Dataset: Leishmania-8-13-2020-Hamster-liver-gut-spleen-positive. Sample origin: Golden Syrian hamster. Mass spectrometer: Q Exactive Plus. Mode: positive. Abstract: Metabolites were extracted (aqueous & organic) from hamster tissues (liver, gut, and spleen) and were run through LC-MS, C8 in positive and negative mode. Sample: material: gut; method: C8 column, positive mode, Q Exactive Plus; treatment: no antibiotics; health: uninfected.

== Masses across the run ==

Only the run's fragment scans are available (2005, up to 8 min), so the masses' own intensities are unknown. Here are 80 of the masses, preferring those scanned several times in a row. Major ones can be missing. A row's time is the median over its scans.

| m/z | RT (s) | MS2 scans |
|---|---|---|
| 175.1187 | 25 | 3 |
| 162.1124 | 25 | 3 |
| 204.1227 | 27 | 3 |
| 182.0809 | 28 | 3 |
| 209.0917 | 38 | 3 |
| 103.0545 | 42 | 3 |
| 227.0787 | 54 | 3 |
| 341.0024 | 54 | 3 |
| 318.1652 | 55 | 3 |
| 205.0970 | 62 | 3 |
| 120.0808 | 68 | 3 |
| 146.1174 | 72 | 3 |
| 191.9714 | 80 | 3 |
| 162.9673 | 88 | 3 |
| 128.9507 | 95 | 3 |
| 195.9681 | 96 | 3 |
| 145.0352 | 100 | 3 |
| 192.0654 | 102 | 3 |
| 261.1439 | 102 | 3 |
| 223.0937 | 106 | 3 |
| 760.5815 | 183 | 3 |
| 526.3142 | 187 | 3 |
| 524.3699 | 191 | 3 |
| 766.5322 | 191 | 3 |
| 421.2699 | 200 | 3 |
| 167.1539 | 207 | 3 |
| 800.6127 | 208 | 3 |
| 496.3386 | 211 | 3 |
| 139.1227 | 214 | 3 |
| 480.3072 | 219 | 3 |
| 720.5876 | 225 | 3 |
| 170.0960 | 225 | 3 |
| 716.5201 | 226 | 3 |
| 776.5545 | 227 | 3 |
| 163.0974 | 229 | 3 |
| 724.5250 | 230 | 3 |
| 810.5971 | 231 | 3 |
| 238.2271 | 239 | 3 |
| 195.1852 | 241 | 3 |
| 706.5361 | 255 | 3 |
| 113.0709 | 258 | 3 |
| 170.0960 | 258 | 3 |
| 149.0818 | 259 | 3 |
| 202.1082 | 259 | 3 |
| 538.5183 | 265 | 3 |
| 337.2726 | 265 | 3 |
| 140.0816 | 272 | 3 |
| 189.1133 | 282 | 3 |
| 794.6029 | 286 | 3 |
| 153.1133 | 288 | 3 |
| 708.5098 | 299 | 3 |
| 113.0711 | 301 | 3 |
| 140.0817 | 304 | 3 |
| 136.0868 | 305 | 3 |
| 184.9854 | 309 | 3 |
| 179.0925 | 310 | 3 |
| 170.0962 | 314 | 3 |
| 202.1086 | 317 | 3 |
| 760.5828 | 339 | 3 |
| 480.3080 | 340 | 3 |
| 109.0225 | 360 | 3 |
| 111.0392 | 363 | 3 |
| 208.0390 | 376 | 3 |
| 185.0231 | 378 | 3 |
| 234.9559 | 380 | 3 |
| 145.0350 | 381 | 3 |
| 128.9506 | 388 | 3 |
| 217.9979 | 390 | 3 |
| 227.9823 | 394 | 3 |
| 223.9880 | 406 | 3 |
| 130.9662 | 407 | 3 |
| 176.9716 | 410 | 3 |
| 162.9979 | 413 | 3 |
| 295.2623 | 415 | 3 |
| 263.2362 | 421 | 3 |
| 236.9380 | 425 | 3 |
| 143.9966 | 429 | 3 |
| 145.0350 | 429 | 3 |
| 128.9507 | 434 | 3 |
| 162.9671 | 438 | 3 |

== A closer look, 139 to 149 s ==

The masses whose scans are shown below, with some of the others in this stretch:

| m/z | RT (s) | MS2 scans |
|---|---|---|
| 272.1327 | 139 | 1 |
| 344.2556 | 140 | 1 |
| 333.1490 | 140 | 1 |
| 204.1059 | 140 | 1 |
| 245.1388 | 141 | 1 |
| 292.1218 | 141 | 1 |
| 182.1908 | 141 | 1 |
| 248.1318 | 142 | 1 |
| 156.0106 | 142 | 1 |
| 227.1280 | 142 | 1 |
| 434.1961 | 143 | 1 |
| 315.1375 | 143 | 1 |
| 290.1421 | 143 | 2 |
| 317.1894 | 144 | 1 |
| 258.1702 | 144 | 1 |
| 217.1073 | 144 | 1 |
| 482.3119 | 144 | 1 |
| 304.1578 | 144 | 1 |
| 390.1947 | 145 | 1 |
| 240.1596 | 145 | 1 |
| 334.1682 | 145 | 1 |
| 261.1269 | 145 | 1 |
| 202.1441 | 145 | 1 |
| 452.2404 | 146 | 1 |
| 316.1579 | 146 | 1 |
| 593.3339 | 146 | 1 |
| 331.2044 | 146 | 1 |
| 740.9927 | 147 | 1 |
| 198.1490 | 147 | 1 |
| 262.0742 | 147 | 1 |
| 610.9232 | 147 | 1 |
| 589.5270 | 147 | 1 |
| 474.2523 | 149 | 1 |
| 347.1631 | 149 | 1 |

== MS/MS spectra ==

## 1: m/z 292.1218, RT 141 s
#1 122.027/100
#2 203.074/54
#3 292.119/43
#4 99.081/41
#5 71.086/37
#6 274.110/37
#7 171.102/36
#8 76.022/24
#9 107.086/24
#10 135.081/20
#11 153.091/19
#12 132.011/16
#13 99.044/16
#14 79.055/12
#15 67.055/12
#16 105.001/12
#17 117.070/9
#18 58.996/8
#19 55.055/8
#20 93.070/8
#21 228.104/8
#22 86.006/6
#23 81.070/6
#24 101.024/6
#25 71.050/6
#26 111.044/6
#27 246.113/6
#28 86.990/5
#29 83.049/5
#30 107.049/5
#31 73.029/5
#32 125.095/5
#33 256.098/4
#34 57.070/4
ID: C12H22NO5S+; most likely C12H21NO5S as [M+H]+. No structure assigned. Confidence 0.98. Class: Carboxylic acids and derivatives.
Peak assignments: m/z 55.055 C4H7+ | m/z 57.070 C4H9+ | m/z 58.996 C2H3S+ | m/z 67.055 C5H7+ | m/z 71.050 C4H7O+ | m/z 71.086 C5H11+ | m/z 73.029 C3H5O2+ | m/z 76.022 C2H6NS+ | m/z 79.055 C6H7+ | m/z 81.070 C6H9+ | m/z 83.049 C5H7O+ | m/z 86.006 C3H4NS+ | m/z 86.990 C3H3OS+ | m/z 93.070 C7H9+ | m/z 99.044 C5H7O2+ | m/z 99.081 C6H11O+ | m/z 101.024 C4H5O3+ | m/z 105.001 C3H5O2S+ | m/z 107.049 C7H7O+ | m/z 107.086 C8H11+ | m/z 111.044 C6H7O2+ | m/z 117.070 C9H9+ | m/z 122.027 C3H8NO2S+ | m/z 132.011 C4H6NO2S+ | m/z 135.081 C9H11O+ | m/z 153.091 C9H13O2+ | m/z 171.102 C9H15O3+ | m/z 203.074 C9H15O3S+ (loss of C3H7NO2) | m/z 274.110 C12H20NO4S+ (loss of H2O) | m/z 292.119 C12H22NO5S+ (precursor)

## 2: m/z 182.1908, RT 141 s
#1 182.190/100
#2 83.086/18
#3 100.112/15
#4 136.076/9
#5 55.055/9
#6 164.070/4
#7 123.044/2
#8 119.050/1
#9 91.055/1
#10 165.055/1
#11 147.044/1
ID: The ion is C12H24N+. Confidence 1.00. Class: Organonitrogen compounds.
Peak assignments: m/z 55.055 C4H7+ | m/z 83.086 C6H11+ (loss of C6H13N) | m/z 100.112 C6H14N+ (loss of C6H10) | m/z 182.190 C12H24N+ (precursor)

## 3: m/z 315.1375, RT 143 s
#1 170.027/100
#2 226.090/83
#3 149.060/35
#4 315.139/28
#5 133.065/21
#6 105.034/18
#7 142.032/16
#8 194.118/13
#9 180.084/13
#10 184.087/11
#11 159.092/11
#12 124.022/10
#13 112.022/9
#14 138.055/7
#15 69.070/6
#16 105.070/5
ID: Tentative composition C14H23N2O4S+. Another ion of the same compound would help confirm this. Confidence 0.57.
Peak assignments: m/z 69.070 C5H9+ | m/z 105.034 C7H5O+ | m/z 105.070 C8H9+ | m/z 112.022 C5H6NS+ | m/z 124.022 C6H6NS+ | m/z 133.065 C9H9O+ | m/z 138.055 C7H8NO2+ | m/z 142.032 C6H8NOS+ | m/z 149.060 C9H9O2+ | m/z 159.092 C10H11N2+ | m/z 170.027 C7H8NO2S+ | m/z 180.084 C10H14NS+ | m/z 194.118 C11H16NO2+ | m/z 226.090 C11H16NO2S+ (loss of C3H7NO2) | m/z 315.139 C14H23N2O4S+ (precursor)

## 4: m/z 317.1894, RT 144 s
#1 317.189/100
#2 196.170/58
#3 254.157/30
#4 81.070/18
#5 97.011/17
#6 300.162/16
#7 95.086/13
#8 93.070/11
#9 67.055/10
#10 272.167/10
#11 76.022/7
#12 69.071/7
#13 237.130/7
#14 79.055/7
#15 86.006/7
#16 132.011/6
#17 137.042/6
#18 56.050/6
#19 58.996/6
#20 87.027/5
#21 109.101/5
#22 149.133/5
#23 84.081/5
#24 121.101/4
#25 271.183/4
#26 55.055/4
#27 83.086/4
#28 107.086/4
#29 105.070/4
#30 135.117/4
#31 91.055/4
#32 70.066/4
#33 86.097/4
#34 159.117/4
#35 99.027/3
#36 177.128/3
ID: Tentative composition C15H29N2O3S+. Confidence 0.88.
Peak assignments: m/z 55.055 C4H7+ | m/z 56.050 C3H6N+ | m/z 58.996 C2H3S+ | m/z 67.055 C5H7+ | m/z 69.071 C5H9+ | m/z 70.066 C4H8N+ | m/z 76.022 C2H6NS+ | m/z 79.055 C6H7+ | m/z 81.070 C6H9+ | m/z 83.086 C6H11+ | m/z 84.081 C5H10N+ | m/z 86.006 C3H4NS+ | m/z 86.097 C5H12N+ | m/z 87.027 C4H7S+ | m/z 91.055 C7H7+ | m/z 93.070 C7H9+ | m/z 95.086 C7H11+ | m/z 97.011 C5H5S+ | m/z 99.027 C5H7S+ | m/z 105.070 C8H9+ | m/z 107.086 C8H11+ | m/z 109.101 C8H13+ | m/z 121.101 C9H13+ | m/z 132.011 C4H6NO2S+ | m/z 135.117 C10H15+ | m/z 137.042 C8H9S+ | m/z 149.133 C11H17+ | m/z 159.117 C12H15+ | m/z 177.128 C12H17O+ | m/z 196.170 C12H22NO+ | m/z 254.157 C14H24NOS+ (loss of CH5NO2) | m/z 272.167 C14H26NO2S+ (loss of CH3NO) | m/z 300.162 C15H26NO3S+ (loss of NH3) | m/z 317.189 C15H29N2O3S+ (precursor)

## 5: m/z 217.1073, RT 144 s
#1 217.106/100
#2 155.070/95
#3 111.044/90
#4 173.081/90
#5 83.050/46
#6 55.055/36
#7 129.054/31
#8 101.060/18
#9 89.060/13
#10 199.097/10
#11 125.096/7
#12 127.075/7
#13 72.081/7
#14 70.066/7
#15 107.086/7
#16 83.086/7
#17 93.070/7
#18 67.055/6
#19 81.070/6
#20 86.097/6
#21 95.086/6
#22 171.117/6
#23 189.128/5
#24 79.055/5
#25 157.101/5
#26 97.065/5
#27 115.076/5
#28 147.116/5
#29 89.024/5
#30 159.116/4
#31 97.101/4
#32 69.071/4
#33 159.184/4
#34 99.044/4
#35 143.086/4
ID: Mass differences fit H2O to 199.097, C6H10O5 to 55.055. Candidate ion formulas, none certain: C10H17O5+ 0.84. Assuming C10H17O5+: assigned ions: 199.097 C10H15O4+, 173.081 C8H13O4+, 155.070 C8H11O3+, 129.054 C6H9O3+, 127.075 C7H11O2+, 125.096 C8H13O+, 115.076 C6H11O2+, 111.044 C6H7O2+, 107.086 C8H11+, 101.060 C5H9O2+, 99.044 C5H7O2+, 97.101 C7H13+, 97.065 C6H9O+, 95.086 C7H11+, 93.070 C7H9+, 89.060 C4H9O2+, 89.024 C3H5O3+, 83.086 C6H11+, 83.050 C5H7O+, 81.070 C6H9+, 79.055 C6H7+, 69.071 C5H9+, 67.055 C5H7+, 55.055 C4H7+. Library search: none.

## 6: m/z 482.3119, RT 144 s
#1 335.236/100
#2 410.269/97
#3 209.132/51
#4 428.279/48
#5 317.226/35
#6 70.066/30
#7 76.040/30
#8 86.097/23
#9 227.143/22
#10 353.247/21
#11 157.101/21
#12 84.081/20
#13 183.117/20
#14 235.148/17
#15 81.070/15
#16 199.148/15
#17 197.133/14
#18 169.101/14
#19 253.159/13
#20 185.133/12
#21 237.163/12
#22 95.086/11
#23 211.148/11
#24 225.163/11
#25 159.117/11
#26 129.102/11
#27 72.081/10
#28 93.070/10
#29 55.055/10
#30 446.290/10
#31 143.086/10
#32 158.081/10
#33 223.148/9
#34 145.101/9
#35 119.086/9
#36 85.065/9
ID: C26H44NO7+; most likely C26H43NO7 as [M+H]+. No structure assigned. Confidence 0.96. Class: Steroids and steroid derivatives.
Peak assignments: m/z 55.055 C4H7+ | m/z 70.066 C4H8N+ | m/z 72.081 C4H10N+ | m/z 76.040 C2H6NO2+ | m/z 81.070 C6H9+ | m/z 84.081 C5H10N+ | m/z 85.065 C5H9O+ | m/z 86.097 C5H12N+ | m/z 93.070 C7H9+ | m/z 95.086 C7H11+ | m/z 119.086 C9H11+ | m/z 143.086 C11H11+ | m/z 145.101 C11H13+ | m/z 157.101 C12H13+ | m/z 158.081 C7H12NO3+ | m/z 159.117 C12H15+ | m/z 169.101 C13H13+ | m/z 183.117 C14H15+ | m/z 185.133 C14H17+ | m/z 197.133 C15H17+ | m/z 199.148 C15H19+ | m/z 209.132 C16H17+ | m/z 211.148 C16H19+ | m/z 223.148 C17H19+ | m/z 225.163 C17H21+ | m/z 227.143 C16H19O+ | m/z 235.148 C18H19+ | m/z 253.159 C18H21O+ | m/z 317.226 C24H29+ | m/z 335.236 C24H31O+ | m/z 353.247 C24H33O2+ | m/z 410.269 C26H36NO3+ | m/z 446.290 C26H40NO5+ (loss of 2 H2O)

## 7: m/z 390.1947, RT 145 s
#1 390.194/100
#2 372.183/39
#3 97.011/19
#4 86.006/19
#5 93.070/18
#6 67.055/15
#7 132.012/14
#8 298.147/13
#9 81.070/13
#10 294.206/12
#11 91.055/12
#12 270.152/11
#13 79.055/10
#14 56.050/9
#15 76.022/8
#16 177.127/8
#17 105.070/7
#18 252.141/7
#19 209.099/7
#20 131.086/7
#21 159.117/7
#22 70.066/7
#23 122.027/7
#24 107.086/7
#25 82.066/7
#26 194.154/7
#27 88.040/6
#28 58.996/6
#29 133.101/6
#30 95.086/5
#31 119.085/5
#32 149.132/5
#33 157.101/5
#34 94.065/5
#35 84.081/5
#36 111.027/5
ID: Low-mass fragments fit 159.117 C12H15+, 157.101 C12H13+, 149.132 C11H17+, 133.101 C10H13+, 131.086 C10H11+, 119.085 C9H11+, 107.086 C8H11+, 105.070 C8H9+, 95.086 C7H11+, 94.065 C6H8N+, 93.070 C7H9+, 91.055 C7H7+, 88.040 C3H6NO2+, 84.081 C5H10N+, 82.066 C5H8N+, 81.070 C6H9+, 79.055 C6H7+, 70.066 C4H8N+, 67.055 C5H7+, 56.050 C3H6N+. Possible markers: 91.055 (benzyl or tropylium), 70.066 (proline immonium). Candidate ion formulas, none certain: C18H32NO6S+ 0.34. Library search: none.

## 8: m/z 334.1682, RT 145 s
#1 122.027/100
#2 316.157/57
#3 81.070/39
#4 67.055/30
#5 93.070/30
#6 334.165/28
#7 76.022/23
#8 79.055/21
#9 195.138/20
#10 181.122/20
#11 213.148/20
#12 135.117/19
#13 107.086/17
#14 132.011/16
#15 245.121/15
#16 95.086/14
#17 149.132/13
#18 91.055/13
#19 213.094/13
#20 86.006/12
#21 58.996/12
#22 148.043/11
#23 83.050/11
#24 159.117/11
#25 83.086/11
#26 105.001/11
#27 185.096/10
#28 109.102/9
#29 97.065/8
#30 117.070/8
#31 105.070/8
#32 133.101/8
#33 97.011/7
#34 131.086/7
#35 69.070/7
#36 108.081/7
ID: C15H28NO5S+; most likely C15H27NO5S as [M+H]+. No structure assigned. Confidence 0.94. Class: Carboxylic acids and derivatives.
Candidates for C15H27NO5S [M+H]+, with the chance of each: O=C(O)CCCCCCCCCCC(=O)NC(CS)C(=O)O (in silico) (0.13) | something else (0.87)
Peak assignments: m/z 58.996 C2H3S+ | m/z 67.055 C5H7+ | m/z 69.070 C5H9+ | m/z 76.022 C2H6NS+ | m/z 79.055 C6H7+ | m/z 81.070 C6H9+ | m/z 83.050 C5H7O+ | m/z 83.086 C6H11+ | m/z 86.006 C3H4NS+ | m/z 91.055 C7H7+ | m/z 93.070 C7H9+ | m/z 95.086 C7H11+ | m/z 97.011 C5H5S+ | m/z 97.065 C6H9O+ | m/z 105.001 C3H5O2S+ | m/z 105.070 C8H9+ | m/z 107.086 C8H11+ | m/z 108.081 C7H10N+ | m/z 109.102 C8H13+ | m/z 117.070 C9H9+ | m/z 122.027 C3H8NO2S+ | m/z 131.086 C10H11+ | m/z 132.011 C4H6NO2S+ | m/z 133.101 C10H13+ | m/z 135.117 C10H15+ | m/z 148.043 C5H10NO2S+ | m/z 149.132 C11H17+ | m/z 159.117 C12H15+ | m/z 181.122 C11H17O2+ | m/z 195.138 C12H19O2+ | m/z 213.094 C11H17O2S+ | m/z 213.148 C12H21O3+ | m/z 245.121 C12H21O3S+ (loss of C3H7NO2) | m/z 316.157 C15H26NO4S+ (loss of H2O)

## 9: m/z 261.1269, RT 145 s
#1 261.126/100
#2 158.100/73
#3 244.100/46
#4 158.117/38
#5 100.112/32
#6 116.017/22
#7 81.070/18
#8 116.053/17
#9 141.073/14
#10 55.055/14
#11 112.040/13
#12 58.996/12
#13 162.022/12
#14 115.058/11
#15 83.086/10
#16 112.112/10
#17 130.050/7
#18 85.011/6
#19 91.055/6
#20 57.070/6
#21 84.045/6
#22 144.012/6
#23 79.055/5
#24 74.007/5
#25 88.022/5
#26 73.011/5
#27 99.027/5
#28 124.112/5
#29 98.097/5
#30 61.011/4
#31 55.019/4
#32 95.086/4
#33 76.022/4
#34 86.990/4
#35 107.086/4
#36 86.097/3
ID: Tentatively 2-[(2-pentyl-1,3-thiazolidine-4-carbonyl)amino]acetic acid, CCCCCC1NC(C(=O)NCC(=O)O)CS1 or a related isomer (C11H20N2O3S, [M+H]+). Confidence 0.65. Class: Carboxylic acids and derivatives.
Peak assignments: m/z 55.019 C3H3O+ | m/z 55.055 C4H7+ | m/z 57.070 C4H9+ | m/z 58.996 C2H3S+ | m/z 61.011 C2H5S+ | m/z 73.011 C3H5S+ | m/z 74.007 C2H4NS+ | m/z 76.022 C2H6NS+ | m/z 79.055 C6H7+ | m/z 81.070 C6H9+ | m/z 83.086 C6H11+ | m/z 84.045 C4H6NO+ | m/z 85.011 C4H5S+ | m/z 86.097 C5H12N+ | m/z 86.990 C3H3OS+ | m/z 88.022 C3H6NS+ | m/z 91.055 C7H7+ | m/z 95.086 C7H11+ | m/z 98.097 C6H12N+ | m/z 99.027 C5H7S+ | m/z 100.112 C6H14N+ | m/z 107.086 C8H11+ | m/z 112.040 C5H6NO2+ | m/z 112.112 C7H14N+ | m/z 115.058 C6H11S+ | m/z 116.017 C4H6NOS+ | m/z 116.053 C5H10NS+ | m/z 124.112 C8H14N+ | m/z 130.050 C5H8NO3+ | m/z 141.073 C8H13S+ | m/z 144.012 C5H6NO2S+ | m/z 158.100 C8H16NS+ | m/z 158.117 C8H16NO2+ | m/z 162.022 C5H8NO3S+ (loss of C6H13N) | m/z 244.100 C11H18NO3S+ (loss of NH3) | m/z 261.126 C11H21N2O3S+ (precursor)

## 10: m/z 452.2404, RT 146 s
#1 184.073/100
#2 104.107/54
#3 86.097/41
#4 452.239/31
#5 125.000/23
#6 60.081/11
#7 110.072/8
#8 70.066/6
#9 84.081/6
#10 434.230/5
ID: C20H39NO8P+; most likely C20H38NO8P as [M+H]+. No structure assigned. Confidence 0.84. Class: Glycerophospholipids.
Peak assignments: m/z 60.081 C3H10N+ | m/z 70.066 C4H8N+ | m/z 84.081 C5H10N+ | m/z 86.097 C5H12N+ | m/z 104.107 C5H14NO+ | m/z 125.000 C2H6O4P+ | m/z 184.073 C5H15NO4P+ | m/z 434.230 C20H37NO7P+ (loss of H2O) | m/z 452.239 C20H39NO8P+ (precursor)

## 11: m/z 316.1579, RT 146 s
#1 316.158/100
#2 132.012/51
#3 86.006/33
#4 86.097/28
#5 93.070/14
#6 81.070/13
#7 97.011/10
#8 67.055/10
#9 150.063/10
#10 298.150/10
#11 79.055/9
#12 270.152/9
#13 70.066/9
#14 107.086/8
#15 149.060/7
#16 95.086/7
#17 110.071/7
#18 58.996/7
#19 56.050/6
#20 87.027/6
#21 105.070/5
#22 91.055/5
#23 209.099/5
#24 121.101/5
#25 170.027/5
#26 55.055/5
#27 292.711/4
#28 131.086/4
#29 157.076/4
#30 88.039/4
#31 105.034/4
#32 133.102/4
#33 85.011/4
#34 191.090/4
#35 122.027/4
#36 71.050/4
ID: Appears at about the same time as scan 8, and the two masses fit one molecule, C15H27NO5S, as [M+H]+ there and [M+H-H2O]+ here. The ion is then C15H26NO4S+.
Candidates for C15H25NO4S [M+H]+, with the chance of each: O=C(O)CCCCCCC=CCCC1NC(C(=O)O)CS1 (in silico) (0.13) | something else (0.87)
Peak assignments: m/z 55.055 C4H7+ | m/z 56.050 C3H6N+ | m/z 58.996 C2H3S+ | m/z 67.055 C5H7+ | m/z 70.066 C4H8N+ | m/z 71.050 C4H7O+ | m/z 79.055 C6H7+ | m/z 81.070 C6H9+ | m/z 85.011 C4H5S+ | m/z 86.006 C3H4NS+ | m/z 86.097 C5H12N+ | m/z 87.027 C4H7S+ | m/z 88.039 C3H6NO2+ | m/z 91.055 C7H7+ | m/z 93.070 C7H9+ | m/z 95.086 C7H11+ | m/z 97.011 C5H5S+ | m/z 105.034 C7H5O+ | m/z 105.070 C8H9+ | m/z 107.086 C8H11+ | m/z 121.101 C9H13+ | m/z 122.027 C3H8NO2S+ | m/z 131.086 C10H11+ | m/z 132.012 C4H6NO2S+ | m/z 133.102 C10H13+ | m/z 149.060 C9H9O2+ | m/z 170.027 C7H8NO2S+ | m/z 191.090 C12H15S+ | m/z 270.152 C14H24NO2S+ (loss of CH2O2) | m/z 316.158 C15H26NO4S+ (precursor)

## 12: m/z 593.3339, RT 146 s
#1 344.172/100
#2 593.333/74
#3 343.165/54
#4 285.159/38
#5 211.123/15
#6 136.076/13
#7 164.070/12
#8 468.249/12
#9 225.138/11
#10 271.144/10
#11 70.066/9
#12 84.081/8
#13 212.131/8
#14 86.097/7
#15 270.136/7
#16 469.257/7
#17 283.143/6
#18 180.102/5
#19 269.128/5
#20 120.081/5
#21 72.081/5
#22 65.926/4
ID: C33H45N4O6+; most likely C33H44N4O6 as [M+H]+. No structure assigned. Confidence 0.74. Class: Tetrapyrroles and derivatives.
Candidates for C33H44N4O6 [M+H]+, with the chance of each: CCC1=C(C)C(CC2=NC(=Cc3[nH]c(CC4NC(=O)C(C)C4CC)c(C)c3CCC(=O)O)C(CCC(=O)O)=C2C)NC1=O (in silico) (0.17) | something else (0.83)
Peak assignments: m/z 70.066 C4H8N+ | m/z 72.081 C4H10N+ | m/z 84.081 C5H10N+ | m/z 86.097 C5H12N+ | m/z 120.081 C8H10N+ | m/z 136.076 C8H10NO+ | m/z 164.070 C9H10NO2+ | m/z 180.102 C10H14NO2+ | m/z 211.123 C14H15N2+ | m/z 225.138 C15H17N2+ | m/z 269.128 C16H17N2O2+ | m/z 271.144 C16H19N2O2+ | m/z 285.159 C17H21N2O2+ | m/z 343.165 C19H23N2O4+ | m/z 344.172 C19H24N2O4+• | m/z 468.249 C26H34N3O5+ | m/z 593.333 C33H45N4O6+ (precursor)

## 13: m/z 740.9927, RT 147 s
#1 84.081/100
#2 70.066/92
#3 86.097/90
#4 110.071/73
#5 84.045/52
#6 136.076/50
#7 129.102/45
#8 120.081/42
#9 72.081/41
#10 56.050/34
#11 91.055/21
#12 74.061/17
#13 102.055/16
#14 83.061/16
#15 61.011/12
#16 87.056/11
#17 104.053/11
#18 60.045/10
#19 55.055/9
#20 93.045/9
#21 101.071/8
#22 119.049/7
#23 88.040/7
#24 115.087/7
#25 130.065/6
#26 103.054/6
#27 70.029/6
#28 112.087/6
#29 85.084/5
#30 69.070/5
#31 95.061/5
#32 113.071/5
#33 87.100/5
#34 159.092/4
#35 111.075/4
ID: Low-mass fragments fit 130.065 C9H8N+, 120.081 C8H10N+, 115.087 C5H11N2O+, 112.087 C5H10N3+, 110.071 C5H8N3+, 103.054 C8H7+, 102.055 C4H8NO2+, 101.071 C4H9N2O+, 93.045 C5H5N2+, 91.055 C7H7+, 88.040 C3H6NO2+, 87.056 C3H7N2O+, 86.097 C5H12N+, 84.081 C5H10N+, 84.045 C4H6NO+, 83.061 C4H7N2+, 74.061 C3H8NO+, 72.081 C4H10N+, 70.066 C4H8N+, 70.029 C3H4NO+, 69.070 C5H9+, 60.045 C2H6NO+, 56.050 C3H6N+, 55.055 C4H7+. Possible markers: 120.081 (phenylalanine immonium), 110.071 (histidine immonium), 91.055 (benzyl or tropylium). Formula: undetermined. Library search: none.

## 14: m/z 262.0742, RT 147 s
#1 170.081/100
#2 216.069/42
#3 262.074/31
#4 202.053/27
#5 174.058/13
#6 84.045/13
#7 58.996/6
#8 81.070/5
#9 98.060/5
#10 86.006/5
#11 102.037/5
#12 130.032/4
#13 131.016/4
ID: The ion is C10H16NO5S+. Confidence 0.97. Class: Carboxylic acids and derivatives.
Candidates for C10H17NO6S [M+H-H2O]+, with the chance of each: O=C(O)CCCC(NC(CCS)C(=O)O)C(=O)O (0.06) | CSCCC(NC(CCC(=O)O)C(=O)O)C(=O)O (0.04) | something else (0.90)
Peak assignments: m/z 58.996 C2H3S+ | m/z 81.070 C6H9+ | m/z 84.045 C4H6NO+ | m/z 86.006 C3H4NS+ | m/z 98.060 C5H8NO+ | m/z 102.037 C4H8NS+ | m/z 130.032 C5H8NOS+ | m/z 131.016 C5H7O2S+ | m/z 170.081 C8H12NO3+ (loss of C2H4O2S) | m/z 174.058 C7H12NO2S+ (loss of C3H4O3) | m/z 202.053 C8H12NO3S+ (loss of C2H4O2) | m/z 216.069 C9H14NO3S+ (loss of CH2O2) | m/z 262.074 C10H16NO5S+ (precursor)

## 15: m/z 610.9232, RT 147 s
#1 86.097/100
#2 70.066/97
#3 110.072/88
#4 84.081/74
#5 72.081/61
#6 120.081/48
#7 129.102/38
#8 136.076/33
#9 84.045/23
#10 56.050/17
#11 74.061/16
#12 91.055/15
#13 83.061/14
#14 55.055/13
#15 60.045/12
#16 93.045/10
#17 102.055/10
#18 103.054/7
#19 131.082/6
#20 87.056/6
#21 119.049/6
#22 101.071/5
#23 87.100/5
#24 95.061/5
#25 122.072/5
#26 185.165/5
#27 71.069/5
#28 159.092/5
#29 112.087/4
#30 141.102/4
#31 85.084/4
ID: Low-mass fragments fit 131.082 C5H11N2O2+, 122.072 C6H8N3+, 120.081 C8H10N+, 110.072 C5H8N3+, 103.054 C8H7+, 102.055 C4H8NO2+, 101.071 C4H9N2O+, 95.061 C5H7N2+, 93.045 C5H5N2+, 91.055 C7H7+, 87.056 C3H7N2O+, 86.097 C5H12N+, 84.081 C5H10N+, 84.045 C4H6NO+, 83.061 C4H7N2+, 74.061 C3H8NO+, 72.081 C4H10N+, 70.066 C4H8N+, 60.045 C2H6NO+, 56.050 C3H6N+, 55.055 C4H7+. Possible markers: 120.081 (phenylalanine immonium), 110.072 (histidine immonium), 91.055 (benzyl or tropylium). Formula: undetermined. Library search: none.

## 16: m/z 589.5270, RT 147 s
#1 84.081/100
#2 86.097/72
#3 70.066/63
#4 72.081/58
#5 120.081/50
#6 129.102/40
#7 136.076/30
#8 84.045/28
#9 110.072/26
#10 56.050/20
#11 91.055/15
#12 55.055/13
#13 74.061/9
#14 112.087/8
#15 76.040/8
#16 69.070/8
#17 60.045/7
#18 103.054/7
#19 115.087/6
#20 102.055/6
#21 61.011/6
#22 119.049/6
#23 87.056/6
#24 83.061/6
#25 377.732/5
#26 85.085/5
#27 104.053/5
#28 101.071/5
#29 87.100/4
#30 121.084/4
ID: Low-mass fragments fit 120.081 C8H10N+, 115.087 C5H11N2O+, 112.087 C5H10N3+, 110.072 C5H8N3+, 103.054 C8H7+, 102.055 C4H8NO2+, 101.071 C4H9N2O+, 91.055 C7H7+, 87.056 C3H7N2O+, 86.097 C5H12N+, 84.081 C5H10N+, 84.045 C4H6NO+, 83.061 C4H7N2+, 76.040 C2H6NO2+, 74.061 C3H8NO+, 72.081 C4H10N+, 70.066 C4H8N+, 69.070 C5H9+, 60.045 C2H6NO+, 56.050 C3H6N+, 55.055 C4H7+. Possible markers: 120.081 (phenylalanine immonium), 110.072 (histidine immonium), 86.097 (leucine or isoleucine immonium). Candidate ion formulas, none certain: C37H69N2O3+ 0.18. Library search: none.

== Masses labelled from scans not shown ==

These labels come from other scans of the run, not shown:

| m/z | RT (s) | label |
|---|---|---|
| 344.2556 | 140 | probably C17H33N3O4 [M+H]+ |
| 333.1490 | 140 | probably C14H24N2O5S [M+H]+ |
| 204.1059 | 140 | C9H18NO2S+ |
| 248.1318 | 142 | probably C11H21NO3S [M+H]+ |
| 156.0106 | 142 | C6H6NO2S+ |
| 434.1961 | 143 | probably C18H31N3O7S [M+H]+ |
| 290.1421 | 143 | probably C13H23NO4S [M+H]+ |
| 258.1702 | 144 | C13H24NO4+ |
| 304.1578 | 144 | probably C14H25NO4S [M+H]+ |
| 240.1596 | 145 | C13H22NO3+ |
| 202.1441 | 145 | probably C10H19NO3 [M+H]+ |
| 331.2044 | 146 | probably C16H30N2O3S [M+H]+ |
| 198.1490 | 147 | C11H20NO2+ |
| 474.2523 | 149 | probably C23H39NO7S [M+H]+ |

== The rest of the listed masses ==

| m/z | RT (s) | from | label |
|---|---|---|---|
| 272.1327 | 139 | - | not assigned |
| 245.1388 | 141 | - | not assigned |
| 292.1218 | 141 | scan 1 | probably C12H21NO5S [M+H]+ |
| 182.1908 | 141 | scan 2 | C12H24N+ |
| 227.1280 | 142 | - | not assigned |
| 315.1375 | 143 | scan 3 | tentatively C14H23N2O4S+ |
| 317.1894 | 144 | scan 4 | tentatively C15H29N2O3S+ |
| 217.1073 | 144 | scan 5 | not assigned |
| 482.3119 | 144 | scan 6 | probably C26H43NO7 [M+H]+ |
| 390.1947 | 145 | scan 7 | not assigned |
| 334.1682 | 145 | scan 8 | probably C15H27NO5S [M+H]+ |
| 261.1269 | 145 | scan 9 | tentatively 2-[(2-pentyl-1,3-thiazolidine-4-carbonyl)amino]acetic acid or an isomer, C11H20N2O3S [M+H]+ |
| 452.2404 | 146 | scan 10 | probably C20H38NO8P [M+H]+ |
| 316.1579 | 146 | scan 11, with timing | probably [M+H-H2O]+ of the molecule that gives 334.1682 (C15H27NO5S) |
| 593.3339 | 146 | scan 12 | probably C33H44N4O6 [M+H]+ |
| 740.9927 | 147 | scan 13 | not assigned |
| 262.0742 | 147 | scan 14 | C10H16NO5S+ |
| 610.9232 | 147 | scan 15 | not assigned |
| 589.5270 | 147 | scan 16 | not assigned |
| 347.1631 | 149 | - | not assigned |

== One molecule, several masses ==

- At 145 s, 2 masses probably come from one molecule, C15H27NO5S: 334.1682 [M+H]+ and 316.1579 [M+H-H2O]+.